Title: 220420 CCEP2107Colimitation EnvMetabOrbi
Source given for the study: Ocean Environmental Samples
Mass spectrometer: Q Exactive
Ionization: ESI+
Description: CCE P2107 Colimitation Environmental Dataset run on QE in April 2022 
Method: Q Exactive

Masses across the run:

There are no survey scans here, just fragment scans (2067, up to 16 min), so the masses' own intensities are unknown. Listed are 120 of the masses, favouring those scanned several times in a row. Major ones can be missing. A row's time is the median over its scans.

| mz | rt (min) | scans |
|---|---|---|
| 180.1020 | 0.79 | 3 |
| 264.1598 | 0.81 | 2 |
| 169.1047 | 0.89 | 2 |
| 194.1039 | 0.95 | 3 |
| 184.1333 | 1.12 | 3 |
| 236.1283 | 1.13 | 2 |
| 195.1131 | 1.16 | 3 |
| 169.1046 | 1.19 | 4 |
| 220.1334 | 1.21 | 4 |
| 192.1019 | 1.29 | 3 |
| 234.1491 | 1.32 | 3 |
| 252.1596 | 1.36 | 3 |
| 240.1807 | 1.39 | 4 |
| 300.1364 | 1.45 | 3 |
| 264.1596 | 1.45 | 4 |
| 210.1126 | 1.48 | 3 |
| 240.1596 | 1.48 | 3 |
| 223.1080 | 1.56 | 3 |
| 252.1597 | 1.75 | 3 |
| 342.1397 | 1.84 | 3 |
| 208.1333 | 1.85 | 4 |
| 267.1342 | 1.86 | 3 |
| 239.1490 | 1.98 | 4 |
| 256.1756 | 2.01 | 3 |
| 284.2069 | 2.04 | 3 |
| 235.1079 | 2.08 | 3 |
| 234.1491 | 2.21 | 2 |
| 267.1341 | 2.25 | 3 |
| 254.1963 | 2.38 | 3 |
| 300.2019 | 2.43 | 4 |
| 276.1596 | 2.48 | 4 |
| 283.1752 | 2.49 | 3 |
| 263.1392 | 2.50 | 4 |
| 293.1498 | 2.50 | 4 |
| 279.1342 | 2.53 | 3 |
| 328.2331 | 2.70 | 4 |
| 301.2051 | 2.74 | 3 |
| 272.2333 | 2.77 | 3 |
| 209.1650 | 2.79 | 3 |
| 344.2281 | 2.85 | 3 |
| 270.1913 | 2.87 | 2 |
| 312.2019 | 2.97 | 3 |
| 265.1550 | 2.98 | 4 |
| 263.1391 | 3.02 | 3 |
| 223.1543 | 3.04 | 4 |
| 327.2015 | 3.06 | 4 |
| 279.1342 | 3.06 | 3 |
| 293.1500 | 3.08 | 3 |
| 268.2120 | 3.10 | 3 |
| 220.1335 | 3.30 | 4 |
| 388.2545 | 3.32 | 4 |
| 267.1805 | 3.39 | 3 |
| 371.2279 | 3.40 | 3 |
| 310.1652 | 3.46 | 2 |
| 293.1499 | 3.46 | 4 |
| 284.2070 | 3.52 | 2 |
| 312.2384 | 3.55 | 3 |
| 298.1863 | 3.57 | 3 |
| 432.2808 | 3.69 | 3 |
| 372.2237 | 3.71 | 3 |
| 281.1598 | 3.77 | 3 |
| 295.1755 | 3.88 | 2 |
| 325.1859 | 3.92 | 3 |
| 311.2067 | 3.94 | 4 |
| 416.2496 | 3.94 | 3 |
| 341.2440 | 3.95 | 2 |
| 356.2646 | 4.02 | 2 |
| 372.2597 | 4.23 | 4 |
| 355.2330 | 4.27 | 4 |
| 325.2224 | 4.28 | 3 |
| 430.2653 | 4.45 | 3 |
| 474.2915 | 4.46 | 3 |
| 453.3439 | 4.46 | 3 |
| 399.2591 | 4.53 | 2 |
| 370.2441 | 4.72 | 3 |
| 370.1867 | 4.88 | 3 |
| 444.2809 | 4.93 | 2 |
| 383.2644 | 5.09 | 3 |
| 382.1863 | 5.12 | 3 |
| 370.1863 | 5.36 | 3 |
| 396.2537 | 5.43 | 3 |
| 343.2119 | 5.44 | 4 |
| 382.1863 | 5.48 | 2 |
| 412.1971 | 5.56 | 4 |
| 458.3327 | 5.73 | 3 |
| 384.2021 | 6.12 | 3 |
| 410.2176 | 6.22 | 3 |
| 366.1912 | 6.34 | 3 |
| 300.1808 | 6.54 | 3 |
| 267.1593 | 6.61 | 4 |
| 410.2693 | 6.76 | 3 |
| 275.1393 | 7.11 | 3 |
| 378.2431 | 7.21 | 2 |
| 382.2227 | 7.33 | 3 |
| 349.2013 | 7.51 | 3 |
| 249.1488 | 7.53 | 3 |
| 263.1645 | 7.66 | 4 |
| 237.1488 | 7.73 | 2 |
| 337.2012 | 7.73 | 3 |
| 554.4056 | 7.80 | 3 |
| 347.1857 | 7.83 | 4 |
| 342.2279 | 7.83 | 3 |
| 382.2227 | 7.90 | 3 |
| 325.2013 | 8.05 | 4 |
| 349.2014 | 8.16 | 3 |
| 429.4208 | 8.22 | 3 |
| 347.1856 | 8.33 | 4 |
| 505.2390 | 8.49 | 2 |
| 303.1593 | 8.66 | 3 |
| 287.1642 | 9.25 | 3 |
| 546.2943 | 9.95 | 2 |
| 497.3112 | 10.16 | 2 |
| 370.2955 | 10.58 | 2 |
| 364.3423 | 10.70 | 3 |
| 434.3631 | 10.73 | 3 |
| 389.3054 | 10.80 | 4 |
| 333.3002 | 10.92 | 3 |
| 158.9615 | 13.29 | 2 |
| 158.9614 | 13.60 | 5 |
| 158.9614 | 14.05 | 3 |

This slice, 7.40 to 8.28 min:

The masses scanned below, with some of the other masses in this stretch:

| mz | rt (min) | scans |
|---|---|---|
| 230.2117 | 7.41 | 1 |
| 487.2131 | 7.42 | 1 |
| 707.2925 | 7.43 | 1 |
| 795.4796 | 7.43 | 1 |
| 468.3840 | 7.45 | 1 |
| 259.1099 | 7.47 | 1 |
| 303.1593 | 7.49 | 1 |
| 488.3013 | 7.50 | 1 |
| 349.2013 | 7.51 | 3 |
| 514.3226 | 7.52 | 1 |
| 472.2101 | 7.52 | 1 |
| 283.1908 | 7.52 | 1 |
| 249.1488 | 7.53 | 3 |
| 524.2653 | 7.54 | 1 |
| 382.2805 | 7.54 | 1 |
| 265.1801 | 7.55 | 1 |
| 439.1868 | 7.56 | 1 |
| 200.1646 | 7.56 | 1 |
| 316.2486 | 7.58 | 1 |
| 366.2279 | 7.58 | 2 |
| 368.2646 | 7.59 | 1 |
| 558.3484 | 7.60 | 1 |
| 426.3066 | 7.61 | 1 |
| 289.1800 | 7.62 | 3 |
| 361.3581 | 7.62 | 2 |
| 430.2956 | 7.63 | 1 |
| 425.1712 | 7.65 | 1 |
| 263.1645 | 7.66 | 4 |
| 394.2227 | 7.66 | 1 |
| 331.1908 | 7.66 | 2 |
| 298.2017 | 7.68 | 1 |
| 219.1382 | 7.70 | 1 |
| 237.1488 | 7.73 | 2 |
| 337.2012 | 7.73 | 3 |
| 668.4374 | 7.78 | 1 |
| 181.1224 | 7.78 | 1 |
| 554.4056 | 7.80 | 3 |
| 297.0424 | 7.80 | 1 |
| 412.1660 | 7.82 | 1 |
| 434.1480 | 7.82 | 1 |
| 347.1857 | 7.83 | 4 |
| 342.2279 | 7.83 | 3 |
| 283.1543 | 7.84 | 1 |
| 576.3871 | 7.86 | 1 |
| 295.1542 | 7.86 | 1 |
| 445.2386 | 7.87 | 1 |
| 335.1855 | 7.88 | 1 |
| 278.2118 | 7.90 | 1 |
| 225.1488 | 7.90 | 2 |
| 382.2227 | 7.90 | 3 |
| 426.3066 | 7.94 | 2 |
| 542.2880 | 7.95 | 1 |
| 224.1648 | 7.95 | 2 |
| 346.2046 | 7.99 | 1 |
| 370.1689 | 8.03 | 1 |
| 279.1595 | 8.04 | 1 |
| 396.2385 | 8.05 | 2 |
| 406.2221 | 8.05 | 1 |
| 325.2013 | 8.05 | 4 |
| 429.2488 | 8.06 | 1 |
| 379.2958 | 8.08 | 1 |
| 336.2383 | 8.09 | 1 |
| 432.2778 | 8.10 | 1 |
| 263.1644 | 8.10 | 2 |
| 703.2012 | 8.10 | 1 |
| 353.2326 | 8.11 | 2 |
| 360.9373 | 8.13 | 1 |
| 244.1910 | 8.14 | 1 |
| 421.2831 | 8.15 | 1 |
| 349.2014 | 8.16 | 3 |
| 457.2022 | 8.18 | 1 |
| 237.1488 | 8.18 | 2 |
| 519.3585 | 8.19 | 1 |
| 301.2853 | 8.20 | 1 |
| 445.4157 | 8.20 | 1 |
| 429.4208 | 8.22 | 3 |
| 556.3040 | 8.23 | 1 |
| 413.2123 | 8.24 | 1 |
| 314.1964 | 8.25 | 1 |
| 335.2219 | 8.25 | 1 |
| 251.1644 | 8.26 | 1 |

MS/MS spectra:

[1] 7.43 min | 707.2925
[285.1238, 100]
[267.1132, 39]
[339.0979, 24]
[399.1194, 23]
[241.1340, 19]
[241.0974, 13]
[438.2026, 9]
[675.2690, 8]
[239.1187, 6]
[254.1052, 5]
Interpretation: Tentative composition C36H43N4O11+.
Annotated peaks:
675.2690 = C35H39N4O10+ loss of CH4O
438.2026 = C24H28N3O5+
399.1194 = C20H19N2O7+
339.0979 = C18H15N2O5+
285.1238 = C16H17N2O3+
267.1132 = C16H15N2O2+
241.1340 = C15H17N2O+
241.0974 = C14H13N2O2+
239.1187 = C15H15N2O+

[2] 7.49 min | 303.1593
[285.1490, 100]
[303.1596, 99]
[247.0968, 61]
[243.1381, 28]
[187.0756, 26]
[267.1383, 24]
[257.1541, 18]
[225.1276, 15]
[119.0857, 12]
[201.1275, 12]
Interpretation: The ion is C18H23O4+.
Annotated peaks:
303.1596 = precursor
285.1490 = C18H21O3+ loss of H2O
267.1383 = C18H19O2+ loss of 2 H2O
257.1541 = C17H21O2+ loss of CH2O2
247.0968 = C14H15O4+ loss of C4H8
243.1381 = C16H19O2+ loss of C2H4O2
225.1276 = C16H17O+ loss of C2H6O3
201.1275 = C14H17O+
187.0756 = C12H11O2+
119.0857 = C9H11+

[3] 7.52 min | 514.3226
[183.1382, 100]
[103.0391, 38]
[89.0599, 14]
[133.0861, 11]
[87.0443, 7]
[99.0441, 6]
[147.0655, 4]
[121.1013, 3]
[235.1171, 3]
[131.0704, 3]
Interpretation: C23H48NO11+; most likely C23H44O11 as [M+NH4]+. No structure assigned.
Annotated peaks:
183.1382 = C11H19O2+
133.0861 = C6H13O3+
103.0391 = C4H7O3+
99.0441 = C5H7O2+
89.0599 = C4H9O2+
87.0443 = C4H7O2+

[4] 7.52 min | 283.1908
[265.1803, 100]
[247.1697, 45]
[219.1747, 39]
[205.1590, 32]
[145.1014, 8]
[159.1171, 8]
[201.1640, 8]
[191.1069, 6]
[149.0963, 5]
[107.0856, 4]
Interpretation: C16H27O4+; most likely C16H26O4 as [M+H]+. No structure assigned.
Annotated peaks:
265.1803 = C16H25O3+ loss of H2O
247.1697 = C16H23O2+ loss of 2 H2O
219.1747 = C15H23O+ loss of CH2O2 + H2O
205.1590 = C14H21O+ loss of C2H6O3
201.1640 = C15H21+
149.0963 = C10H13O+
145.1014 = C11H13+
107.0856 = C8H11+

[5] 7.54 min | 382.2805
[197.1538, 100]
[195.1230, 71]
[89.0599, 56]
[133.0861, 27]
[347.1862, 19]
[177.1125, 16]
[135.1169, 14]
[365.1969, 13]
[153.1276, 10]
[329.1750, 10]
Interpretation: C18H40NO7+; most likely C18H36O7 as [M+NH4]+. No structure assigned.
Annotated peaks:
197.1538 = C12H21O2+
195.1230 = C8H19O5+
177.1125 = C8H17O4+
153.1276 = C10H17O+
135.1169 = C10H15+
133.0861 = C6H13O3+
89.0599 = C4H9O2+

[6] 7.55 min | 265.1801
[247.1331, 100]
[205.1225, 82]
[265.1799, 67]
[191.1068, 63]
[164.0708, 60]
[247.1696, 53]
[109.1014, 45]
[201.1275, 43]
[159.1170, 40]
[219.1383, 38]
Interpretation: Elutes with scan 4, and together they fit one molecule, C16H26O4, as [M+H]+ there and [M+H-H2O]+ here. That would make the ion C16H25O3+.
Annotated peaks:
265.1799 = precursor
247.1696 = C16H23O2+ loss of H2O
219.1383 = C14H19O2+ loss of C2H6O
205.1225 = C13H17O2+ loss of C3H8O
201.1275 = C14H17O+
191.1068 = C12H15O2+ loss of C4H10O
159.1170 = C12H15+
109.1014 = C8H13+

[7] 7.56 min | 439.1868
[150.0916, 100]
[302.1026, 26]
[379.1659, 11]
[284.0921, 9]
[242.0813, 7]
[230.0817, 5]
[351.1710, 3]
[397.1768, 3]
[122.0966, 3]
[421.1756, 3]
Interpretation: The ion is C24H27N2O6+.
Annotated peaks:
379.1659 = C22H23N2O4+ loss of C2H4O2
302.1026 = C16H16NO5+
284.0921 = C16H14NO4+
242.0813 = C14H12NO3+
230.0817 = C13H12NO3+
150.0916 = C9H12NO+

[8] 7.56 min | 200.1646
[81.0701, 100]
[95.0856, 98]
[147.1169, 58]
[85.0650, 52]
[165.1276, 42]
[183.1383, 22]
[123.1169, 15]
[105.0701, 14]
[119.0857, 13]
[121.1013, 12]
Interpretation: The ion is C11H22NO2+.
Annotated peaks:
183.1383 = C11H19O2+ loss of NH3
165.1276 = C11H17O+ loss of H2O + NH3
147.1169 = C11H15+ loss of 2 H2O + NH3
123.1169 = C9H15+ loss of C2H7NO2
119.0857 = C9H11+
105.0701 = C8H9+
95.0856 = C7H11+
85.0650 = C5H9O+
81.0701 = C6H9+

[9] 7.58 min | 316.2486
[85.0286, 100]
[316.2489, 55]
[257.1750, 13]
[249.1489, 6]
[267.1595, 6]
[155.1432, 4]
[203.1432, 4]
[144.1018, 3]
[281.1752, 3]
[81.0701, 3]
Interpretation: Fragments are those of a acylcarnitine. Mass fits CAR 10:0, C17H33NO4, as [M+H]+.
Annotated peaks:
316.2489 = precursor
257.1750 = C14H25O4+ loss of C3H9N
155.1432 = C10H19O+
85.0286 = C4H5O2+

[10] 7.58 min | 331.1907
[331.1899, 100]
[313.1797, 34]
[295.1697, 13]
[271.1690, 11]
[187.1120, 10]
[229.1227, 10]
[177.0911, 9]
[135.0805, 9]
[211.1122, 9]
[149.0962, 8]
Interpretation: The ion is C20H27O4+.
Annotated peaks:
331.1899 = precursor
313.1797 = C20H25O3+ loss of H2O
295.1697 = C20H23O2+ loss of 2 H2O
271.1690 = C18H23O2+ loss of C2H4O2
229.1227 = C15H17O2+
211.1122 = C15H15O+
187.1120 = C13H15O+
177.0911 = C11H13O2+
149.0962 = C10H13O+
135.0805 = C9H11O+

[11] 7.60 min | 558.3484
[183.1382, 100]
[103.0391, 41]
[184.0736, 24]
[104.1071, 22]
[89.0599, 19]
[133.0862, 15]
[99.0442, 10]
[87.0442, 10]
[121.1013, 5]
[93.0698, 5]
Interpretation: The ion is C25H52NO12+.
Annotated peaks:
183.1382 = C11H19O2+
133.0862 = C6H13O3+
103.0391 = C4H7O3+
99.0442 = C5H7O2+
93.0698 = C7H9+
89.0599 = C4H9O2+
87.0442 = C4H7O2+

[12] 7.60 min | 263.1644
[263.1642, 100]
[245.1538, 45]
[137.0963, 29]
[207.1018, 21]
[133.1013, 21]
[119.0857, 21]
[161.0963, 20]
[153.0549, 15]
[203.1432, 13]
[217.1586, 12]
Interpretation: The ion is C16H23O3+.
Annotated peaks:
263.1642 = precursor
245.1538 = C16H21O2+ loss of H2O
217.1586 = C15H21O+ loss of CH2O2
207.1018 = C12H15O3+ loss of C4H8
203.1432 = C14H19O+ loss of C2H4O2
161.0963 = C11H13O+
153.0549 = C8H9O3+
137.0963 = C9H13O+
133.1013 = C10H13+
119.0857 = C9H11+

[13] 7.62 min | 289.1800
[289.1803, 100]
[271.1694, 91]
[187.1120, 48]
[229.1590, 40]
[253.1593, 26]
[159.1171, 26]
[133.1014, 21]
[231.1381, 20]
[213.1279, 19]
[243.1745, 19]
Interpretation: The ion is C18H25O3+.
Annotated peaks:
289.1803 = precursor
271.1694 = C18H23O2+ loss of H2O
253.1593 = C18H21O+ loss of 2 H2O
243.1745 = C17H23O+ loss of CH2O2
231.1381 = C15H19O2+ loss of C3H6O
229.1590 = C16H21O+ loss of C2H4O2
213.1279 = C15H17O+ loss of C3H8O2
187.1120 = C13H15O+
159.1171 = C12H15+
133.1014 = C10H13+

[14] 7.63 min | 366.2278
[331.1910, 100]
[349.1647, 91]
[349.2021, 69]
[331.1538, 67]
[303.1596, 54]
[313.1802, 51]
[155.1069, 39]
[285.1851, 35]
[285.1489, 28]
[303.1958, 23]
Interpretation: C20H32NO5+; most likely C20H28O5 as [M+NH4]+. No structure assigned.
Annotated peaks:
349.2021 = C20H29O5+ loss of NH3
331.1910 = C20H27O4+ loss of H2O + NH3
313.1802 = C20H25O3+ loss of 2 H2O + NH3
303.1958 = C19H27O3+ loss of CH5NO2
303.1596 = C18H23O4+
285.1851 = C19H25O2+
285.1489 = C18H21O3+
155.1069 = C9H15O2+

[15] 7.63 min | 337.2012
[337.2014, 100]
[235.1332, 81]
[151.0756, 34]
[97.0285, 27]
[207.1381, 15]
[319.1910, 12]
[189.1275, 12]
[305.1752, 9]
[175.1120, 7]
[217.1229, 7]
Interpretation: The ion is C19H29O5+.
Annotated peaks:
337.2014 = precursor
319.1910 = C19H27O4+ loss of H2O
305.1752 = C18H25O4+ loss of CH4O
235.1332 = C14H19O3+
217.1229 = C14H17O2+
207.1381 = C13H19O2+
189.1275 = C13H17O+
175.1120 = C12H15O+
151.0756 = C9H11O2+
97.0285 = C5H5O2+

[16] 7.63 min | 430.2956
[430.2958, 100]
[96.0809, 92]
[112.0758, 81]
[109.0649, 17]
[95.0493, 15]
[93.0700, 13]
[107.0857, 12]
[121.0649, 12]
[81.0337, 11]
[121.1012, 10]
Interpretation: The ion is C26H40NO4+.
Annotated peaks:
430.2958 = precursor
121.0649 = C8H9O+
112.0758 = C6H10NO+
109.0649 = C7H9O+
107.0857 = C8H11+
96.0809 = C6H10N+
95.0493 = C6H7O+
93.0700 = C7H9+
81.0337 = C5H5O+

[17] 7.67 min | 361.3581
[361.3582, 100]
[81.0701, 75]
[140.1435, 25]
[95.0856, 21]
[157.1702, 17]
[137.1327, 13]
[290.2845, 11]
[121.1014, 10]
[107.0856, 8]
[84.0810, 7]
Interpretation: C24H45N2+; most likely C24H44N2 as [M+H]+. No structure assigned.
Candidates for C24H44N2 [M+H]+, with the chance of each:
CC(C)=CCCC(C)=CCCC(C)=CCN(CC=C(C)C)CCCCN (in silico) 21%
not listed 79%
Annotated peaks:
361.3582 = precursor
290.2845 = C20H36N+ loss of C4H9N
157.1702 = C9H21N2+
140.1435 = C9H18N+
137.1327 = C10H17+
107.0856 = C8H11+
95.0856 = C7H11+
84.0810 = C5H10N+
81.0701 = C6H9+

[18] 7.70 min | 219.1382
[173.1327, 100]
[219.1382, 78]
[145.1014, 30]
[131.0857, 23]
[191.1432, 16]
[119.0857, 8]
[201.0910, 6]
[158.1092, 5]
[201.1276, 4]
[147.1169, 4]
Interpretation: The ion is C14H19O2+.
Annotated peaks:
219.1382 = precursor
201.1276 = C14H17O+ loss of H2O
191.1432 = C13H19O+ loss of CO
173.1327 = C13H17+ loss of CH2O2
147.1169 = C11H15+ loss of C3H4O2
145.1014 = C11H13+ loss of C3H6O2
131.0857 = C10H11+ loss of C4H8O2
119.0857 = C9H11+

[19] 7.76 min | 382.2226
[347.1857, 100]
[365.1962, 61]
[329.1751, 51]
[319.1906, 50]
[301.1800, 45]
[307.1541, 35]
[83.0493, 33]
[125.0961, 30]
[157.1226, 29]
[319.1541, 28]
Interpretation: C20H32NO6+; most likely C20H28O6 as [M+NH4]+. No structure assigned.
Annotated peaks:
365.1962 = C20H29O6+ loss of NH3
347.1857 = C20H27O5+ loss of H2O + NH3
329.1751 = C20H25O4+ loss of 2 H2O + NH3
319.1906 = C19H27O4+ loss of CH5NO2
319.1541 = C18H23O5+
307.1541 = C17H23O5+ loss of C3H9NO
301.1800 = C19H25O3+
157.1226 = C9H17O2+
125.0961 = C8H13O+
83.0493 = C5H7O+

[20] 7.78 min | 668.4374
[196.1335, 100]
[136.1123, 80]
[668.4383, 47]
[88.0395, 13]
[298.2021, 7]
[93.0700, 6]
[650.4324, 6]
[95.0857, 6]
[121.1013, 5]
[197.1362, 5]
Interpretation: The ion is C36H62NO10+.
Annotated peaks:
668.4383 = precursor
298.2021 = C16H28NO4+
196.1335 = C11H18NO2+
136.1123 = C9H14N+
95.0857 = C7H11+
93.0700 = C7H9+
88.0395 = C3H6NO2+

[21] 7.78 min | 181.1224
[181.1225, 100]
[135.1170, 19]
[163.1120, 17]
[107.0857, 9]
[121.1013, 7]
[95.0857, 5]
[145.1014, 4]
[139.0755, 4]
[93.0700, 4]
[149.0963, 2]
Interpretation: [M+H]+, C11H16O2, O1C(=O)C=C2C(C)(C)CCCC12C, Dihydroactinidiolide [level 2].
Annotated peaks:
181.1225 = precursor
163.1120 = C11H15O+ loss of H2O
145.1014 = C11H13+ loss of 2 H2O
139.0755 = C8H11O2+ loss of C3H6
135.1170 = C10H15+ loss of CH2O2
107.0857 = C8H11+ loss of C3H6O2
95.0857 = C7H11+ loss of C4H6O2
93.0700 = C7H9+ loss of C4H8O2

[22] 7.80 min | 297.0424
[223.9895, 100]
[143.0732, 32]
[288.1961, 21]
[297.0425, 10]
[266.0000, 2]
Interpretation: Formula candidates: C16H10ClN2O2+ 0.36. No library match.

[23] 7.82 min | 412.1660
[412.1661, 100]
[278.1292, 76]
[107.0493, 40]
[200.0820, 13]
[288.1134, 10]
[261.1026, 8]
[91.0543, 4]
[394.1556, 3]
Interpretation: Level 2: Coelenteramide | C25H21N3O3 | [M+H]+ | OC(Cc1ccc(O)cc1)=Nc1ncc(-c2ccc(O)cc2)nc1Cc1ccccc1.
Annotated peaks:
412.1661 = precursor
394.1556 = C25H20N3O2+ loss of H2O
288.1134 = C18H14N3O+
278.1292 = C17H16N3O+
261.1026 = C17H13N2O+ (piece *c1ncc(-c2ccc(O)cc2)nc1Cc1ccccc1)
200.0820 = C11H10N3O+
107.0493 = C7H7O+ hydroxybenzyl
91.0543 = C7H7+ benzyl/tropylium

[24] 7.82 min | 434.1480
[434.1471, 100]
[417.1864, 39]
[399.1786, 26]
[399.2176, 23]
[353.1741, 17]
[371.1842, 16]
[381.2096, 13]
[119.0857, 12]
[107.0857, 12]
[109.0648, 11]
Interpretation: Elutes with scan 23, and together they fit one molecule, C25H21N3O3, as [M+H]+ there and [M+Na]+ here. That would make the ion C25H21N3NaO3+.
Annotated peaks:
434.1471 = precursor
119.0857 = C9H11+
109.0648 = C7H9O+
107.0857 = C8H11+

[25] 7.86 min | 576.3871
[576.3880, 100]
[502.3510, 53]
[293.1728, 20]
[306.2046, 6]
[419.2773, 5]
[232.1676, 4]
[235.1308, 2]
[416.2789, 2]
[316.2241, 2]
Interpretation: C31H55NNaO7+; most likely C31H55NO7 as [M+Na]+. No structure assigned.
Candidates for C31H55NO7 [M+Na]+, with the chance of each:
CCC(=O)OC(CC(OC)C(C)CCC(OC(=O)C1CCCC1)C(C)C(OC)C(C)C=CN(C)C=O)C(C)C 6%
CCC(=O)OC(CC(OC)C(C)CCC(OC(=O)C(C)C)C(C)C(OC)C(C)C=CN1CCCC1=O)C(C)C 4%
not listed 90%
Annotated peaks:
576.3880 = precursor
502.3510 = C28H49NNaO5+ loss of C3H6O2
419.2773 = C23H40NaO5+
306.2046 = C16H29NNaO3+
293.1728 = C15H26NaO4+
232.1676 = C13H23NNaO+

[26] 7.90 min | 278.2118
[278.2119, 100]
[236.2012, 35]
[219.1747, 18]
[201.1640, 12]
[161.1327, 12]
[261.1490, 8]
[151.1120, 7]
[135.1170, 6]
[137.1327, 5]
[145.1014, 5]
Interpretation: C17H28NO2+; most likely C17H27NO2 as [M+H]+. No structure assigned.
Annotated peaks:
278.2119 = precursor
236.2012 = C15H26NO+ loss of C2H2O
219.1747 = C15H23O+ loss of C2H5NO
201.1640 = C15H21+ loss of C2H7NO2
161.1327 = C12H17+
151.1120 = C10H15O+
145.1014 = C11H13+
137.1327 = C10H17+
135.1170 = C10H15+

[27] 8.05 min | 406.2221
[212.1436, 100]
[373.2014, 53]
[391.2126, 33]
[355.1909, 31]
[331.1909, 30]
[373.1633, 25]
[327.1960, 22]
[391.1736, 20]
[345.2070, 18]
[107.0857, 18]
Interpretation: Tentative composition C22H32NO6+. This scan alone may not settle the call.
Annotated peaks:
345.2070 = C21H29O4+ loss of CH3NO2
331.1909 = C20H27O4+ loss of C2H5NO2
327.1960 = C21H27O3+ loss of CH5NO3
212.1436 = C15H18N+
107.0857 = C8H11+

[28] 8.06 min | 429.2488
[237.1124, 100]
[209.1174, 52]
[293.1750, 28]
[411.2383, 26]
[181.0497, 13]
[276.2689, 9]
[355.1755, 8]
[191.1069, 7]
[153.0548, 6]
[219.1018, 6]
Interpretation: The ion is C22H37O8+.
Annotated peaks:
411.2383 = C22H35O7+ loss of H2O
355.1755 = C18H27O7+ loss of C4H10O
293.1750 = C17H25O4+
237.1124 = C13H17O4+
219.1018 = C13H15O3+
209.1174 = C12H17O3+
191.1069 = C12H15O2+
181.0497 = C9H9O4+
153.0548 = C8H9O3+

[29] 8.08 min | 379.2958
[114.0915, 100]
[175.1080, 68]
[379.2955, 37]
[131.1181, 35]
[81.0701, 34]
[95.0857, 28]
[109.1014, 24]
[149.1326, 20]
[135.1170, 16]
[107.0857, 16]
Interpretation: C22H39N2O3+; most likely C22H38N2O3 as [M+H]+. No structure assigned.
Annotated peaks:
379.2955 = precursor
175.1080 = C7H15N2O3+
149.1326 = C11H17+
135.1170 = C10H15+
131.1181 = C6H15N2O+
114.0915 = C6H12NO+
109.1014 = C8H13+
107.0857 = C8H11+
95.0857 = C7H11+
81.0701 = C6H9+

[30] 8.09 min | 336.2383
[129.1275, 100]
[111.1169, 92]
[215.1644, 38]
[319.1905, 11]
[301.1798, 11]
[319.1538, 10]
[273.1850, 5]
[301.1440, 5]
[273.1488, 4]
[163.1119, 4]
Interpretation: C16H34NO6+; most likely C16H30O6 as [M+NH4]+. No structure assigned.
Annotated peaks:
215.1644 = C12H23O3+
129.1275 = C8H17O+
111.1169 = C8H15+

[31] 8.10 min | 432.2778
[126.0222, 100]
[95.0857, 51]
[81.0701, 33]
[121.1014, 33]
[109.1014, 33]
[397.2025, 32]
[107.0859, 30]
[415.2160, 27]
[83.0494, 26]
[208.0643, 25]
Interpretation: Tentative composition C22H42NO5S+.
Annotated peaks:
208.0643 = C7H14NO4S+
126.0222 = C2H8NO3S+
109.1014 = C8H13+
107.0859 = C8H11+
95.0857 = C7H11+
83.0494 = C5H7O+
81.0701 = C6H9+

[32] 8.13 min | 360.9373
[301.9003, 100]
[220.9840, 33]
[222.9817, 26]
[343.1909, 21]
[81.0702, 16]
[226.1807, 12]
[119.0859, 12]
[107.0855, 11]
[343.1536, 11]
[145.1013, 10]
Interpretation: Low-mass fragments fit 145.1013 C11H13+, 119.0859 C9H11+, 107.0855 C8H11+, 81.0702 C6H9+. No confident formula. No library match.

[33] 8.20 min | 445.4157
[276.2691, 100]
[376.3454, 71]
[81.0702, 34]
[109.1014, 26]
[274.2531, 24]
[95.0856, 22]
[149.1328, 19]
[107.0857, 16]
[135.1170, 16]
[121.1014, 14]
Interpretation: The ion is C29H53N2O+.
Annotated peaks:
376.3454 = C24H44N2O+•
276.2691 = C19H34N+
274.2531 = C19H32N+
149.1328 = C11H17+
135.1170 = C10H15+
109.1014 = C8H13+
107.0857 = C8H11+
95.0856 = C7H11+
81.0702 = C6H9+

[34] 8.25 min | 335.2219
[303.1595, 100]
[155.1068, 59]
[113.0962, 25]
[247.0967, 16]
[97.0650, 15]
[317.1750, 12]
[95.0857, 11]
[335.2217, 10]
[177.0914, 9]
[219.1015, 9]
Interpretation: The ion is C20H31O4+.

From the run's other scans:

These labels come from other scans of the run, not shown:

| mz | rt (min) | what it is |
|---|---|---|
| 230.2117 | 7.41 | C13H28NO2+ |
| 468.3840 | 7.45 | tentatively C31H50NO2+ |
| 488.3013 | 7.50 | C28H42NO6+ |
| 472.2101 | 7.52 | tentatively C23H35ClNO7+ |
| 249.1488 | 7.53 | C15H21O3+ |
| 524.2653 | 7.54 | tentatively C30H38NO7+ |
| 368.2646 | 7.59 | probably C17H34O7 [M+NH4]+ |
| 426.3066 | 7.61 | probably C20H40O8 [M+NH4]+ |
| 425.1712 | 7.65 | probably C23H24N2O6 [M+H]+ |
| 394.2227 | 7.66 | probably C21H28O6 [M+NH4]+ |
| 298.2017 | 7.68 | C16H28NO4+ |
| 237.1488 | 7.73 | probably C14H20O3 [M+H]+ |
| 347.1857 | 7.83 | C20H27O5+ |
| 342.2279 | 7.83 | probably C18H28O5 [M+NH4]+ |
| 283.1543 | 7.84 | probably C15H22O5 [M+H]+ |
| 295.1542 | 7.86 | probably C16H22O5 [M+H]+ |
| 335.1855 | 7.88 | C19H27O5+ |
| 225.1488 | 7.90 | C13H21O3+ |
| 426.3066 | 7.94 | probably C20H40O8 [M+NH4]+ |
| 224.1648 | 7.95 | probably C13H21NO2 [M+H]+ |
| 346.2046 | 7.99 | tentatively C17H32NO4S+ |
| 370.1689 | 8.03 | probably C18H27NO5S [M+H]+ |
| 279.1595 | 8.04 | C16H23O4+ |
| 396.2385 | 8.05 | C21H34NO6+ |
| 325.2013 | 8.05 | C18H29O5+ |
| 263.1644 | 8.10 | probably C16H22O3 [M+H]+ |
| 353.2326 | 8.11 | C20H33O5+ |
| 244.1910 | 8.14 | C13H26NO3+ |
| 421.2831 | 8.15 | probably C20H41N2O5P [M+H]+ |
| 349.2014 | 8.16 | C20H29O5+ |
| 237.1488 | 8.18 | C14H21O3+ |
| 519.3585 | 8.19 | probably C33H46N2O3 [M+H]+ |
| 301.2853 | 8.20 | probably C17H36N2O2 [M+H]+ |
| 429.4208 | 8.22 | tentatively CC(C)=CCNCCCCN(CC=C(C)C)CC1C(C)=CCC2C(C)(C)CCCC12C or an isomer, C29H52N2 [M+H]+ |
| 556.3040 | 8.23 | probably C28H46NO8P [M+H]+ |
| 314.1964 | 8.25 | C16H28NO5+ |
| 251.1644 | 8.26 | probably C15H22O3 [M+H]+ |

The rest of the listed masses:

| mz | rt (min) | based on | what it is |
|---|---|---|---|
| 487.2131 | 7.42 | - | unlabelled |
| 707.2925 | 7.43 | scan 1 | tentatively C36H43N4O11+ |
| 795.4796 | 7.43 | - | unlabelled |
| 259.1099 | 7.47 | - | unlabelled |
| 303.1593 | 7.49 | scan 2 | C18H23O4+ |
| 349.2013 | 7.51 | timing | probably [M+H]+ of the molecule that gives 366.2279 (C20H28O5) |
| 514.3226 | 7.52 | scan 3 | probably C23H44O11 [M+NH4]+ |
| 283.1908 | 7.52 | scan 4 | probably C16H26O4 [M+H]+ |
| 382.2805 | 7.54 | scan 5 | probably C18H36O7 [M+NH4]+ |
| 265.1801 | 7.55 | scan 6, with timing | probably [M+H-H2O]+ of the molecule that gives 283.1908 (C16H26O4) |
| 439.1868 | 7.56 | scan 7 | C24H27N2O6+ |
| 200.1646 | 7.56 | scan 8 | C11H22NO2+ |
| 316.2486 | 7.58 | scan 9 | CAR 10:0, C17H33NO4 [M+H]+ |
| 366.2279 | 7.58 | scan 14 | probably C20H28O5 [M+NH4]+ |
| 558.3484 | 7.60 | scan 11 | C25H52NO12+ |
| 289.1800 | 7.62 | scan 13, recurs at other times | C18H25O3+ (perhaps background, or a peak's tail) |
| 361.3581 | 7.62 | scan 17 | probably C24H44N2 [M+H]+ |
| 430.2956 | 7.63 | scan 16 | C26H40NO4+ |
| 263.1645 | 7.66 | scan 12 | C16H23O3+ |
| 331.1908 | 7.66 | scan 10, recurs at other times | C20H27O4+ (perhaps background, or a peak's tail) |
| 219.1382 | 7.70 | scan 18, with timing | probably [M+H-H2O]+ of the molecule that gives 237.1488 (C14H20O3) |
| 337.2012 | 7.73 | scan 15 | C19H29O5+ |
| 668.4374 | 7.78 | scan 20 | C36H62NO10+ |
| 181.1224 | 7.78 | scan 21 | putatively Dihydroactinidiolide, C11H16O2 [M+H]+ |
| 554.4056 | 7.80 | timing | probably [M+H]+ of the molecule that gives 576.3871 (C31H55NO7) |
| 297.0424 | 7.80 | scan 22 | unlabelled |
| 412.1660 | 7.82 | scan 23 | putatively Coelenteramide, C25H21N3O3 [M+H]+ |
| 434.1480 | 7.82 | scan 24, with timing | probably [M+Na]+ of the molecule that gives 412.1660 (putatively Coelenteramide) |
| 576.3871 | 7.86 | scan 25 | probably C31H55NO7 [M+Na]+ |
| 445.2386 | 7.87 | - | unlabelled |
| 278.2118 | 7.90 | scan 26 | probably C17H27NO2 [M+H]+ |
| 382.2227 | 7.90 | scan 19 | probably C20H28O6 [M+NH4]+ |
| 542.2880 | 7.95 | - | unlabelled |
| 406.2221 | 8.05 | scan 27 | tentatively C22H32NO6+ |
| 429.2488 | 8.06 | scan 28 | C22H37O8+ |
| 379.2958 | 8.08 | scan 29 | probably C22H38N2O3 [M+H]+ |
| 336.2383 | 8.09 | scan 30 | probably C16H30O6 [M+NH4]+ |
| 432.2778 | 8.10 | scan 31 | tentatively C22H42NO5S+ |
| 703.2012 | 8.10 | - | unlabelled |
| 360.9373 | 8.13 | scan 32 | unlabelled |
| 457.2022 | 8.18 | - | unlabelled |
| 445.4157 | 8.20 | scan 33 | C29H53N2O+ |
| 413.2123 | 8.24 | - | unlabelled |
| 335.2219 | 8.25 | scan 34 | probably C20H31O4+ |

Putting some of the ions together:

- At 7.52 min, 2 masses probably come from one molecule, C16H26O4: 283.1908 [M+H]+ and 265.1801 [M+H-H2O]+.
- At 7.58 min, 2 masses probably come from one molecule, C20H28O5: 366.2279 [M+NH4]+ and 349.2013 [M+H]+.
- At 7.73 min, 2 masses probably come from one molecule, C14H20O3: 237.1488 [M+H]+ and 219.1382 [M+H-H2O]+.
- At 7.82 min, 2 masses probably come from one molecule, putatively Coelenteramide (C25H21N3O3): 412.1660 [M+H]+ and 434.1480 [M+Na]+.
- At 7.86 min, 2 masses probably come from one molecule, C31H55NO7: 576.3871 [M+Na]+ and 554.4056 [M+H]+.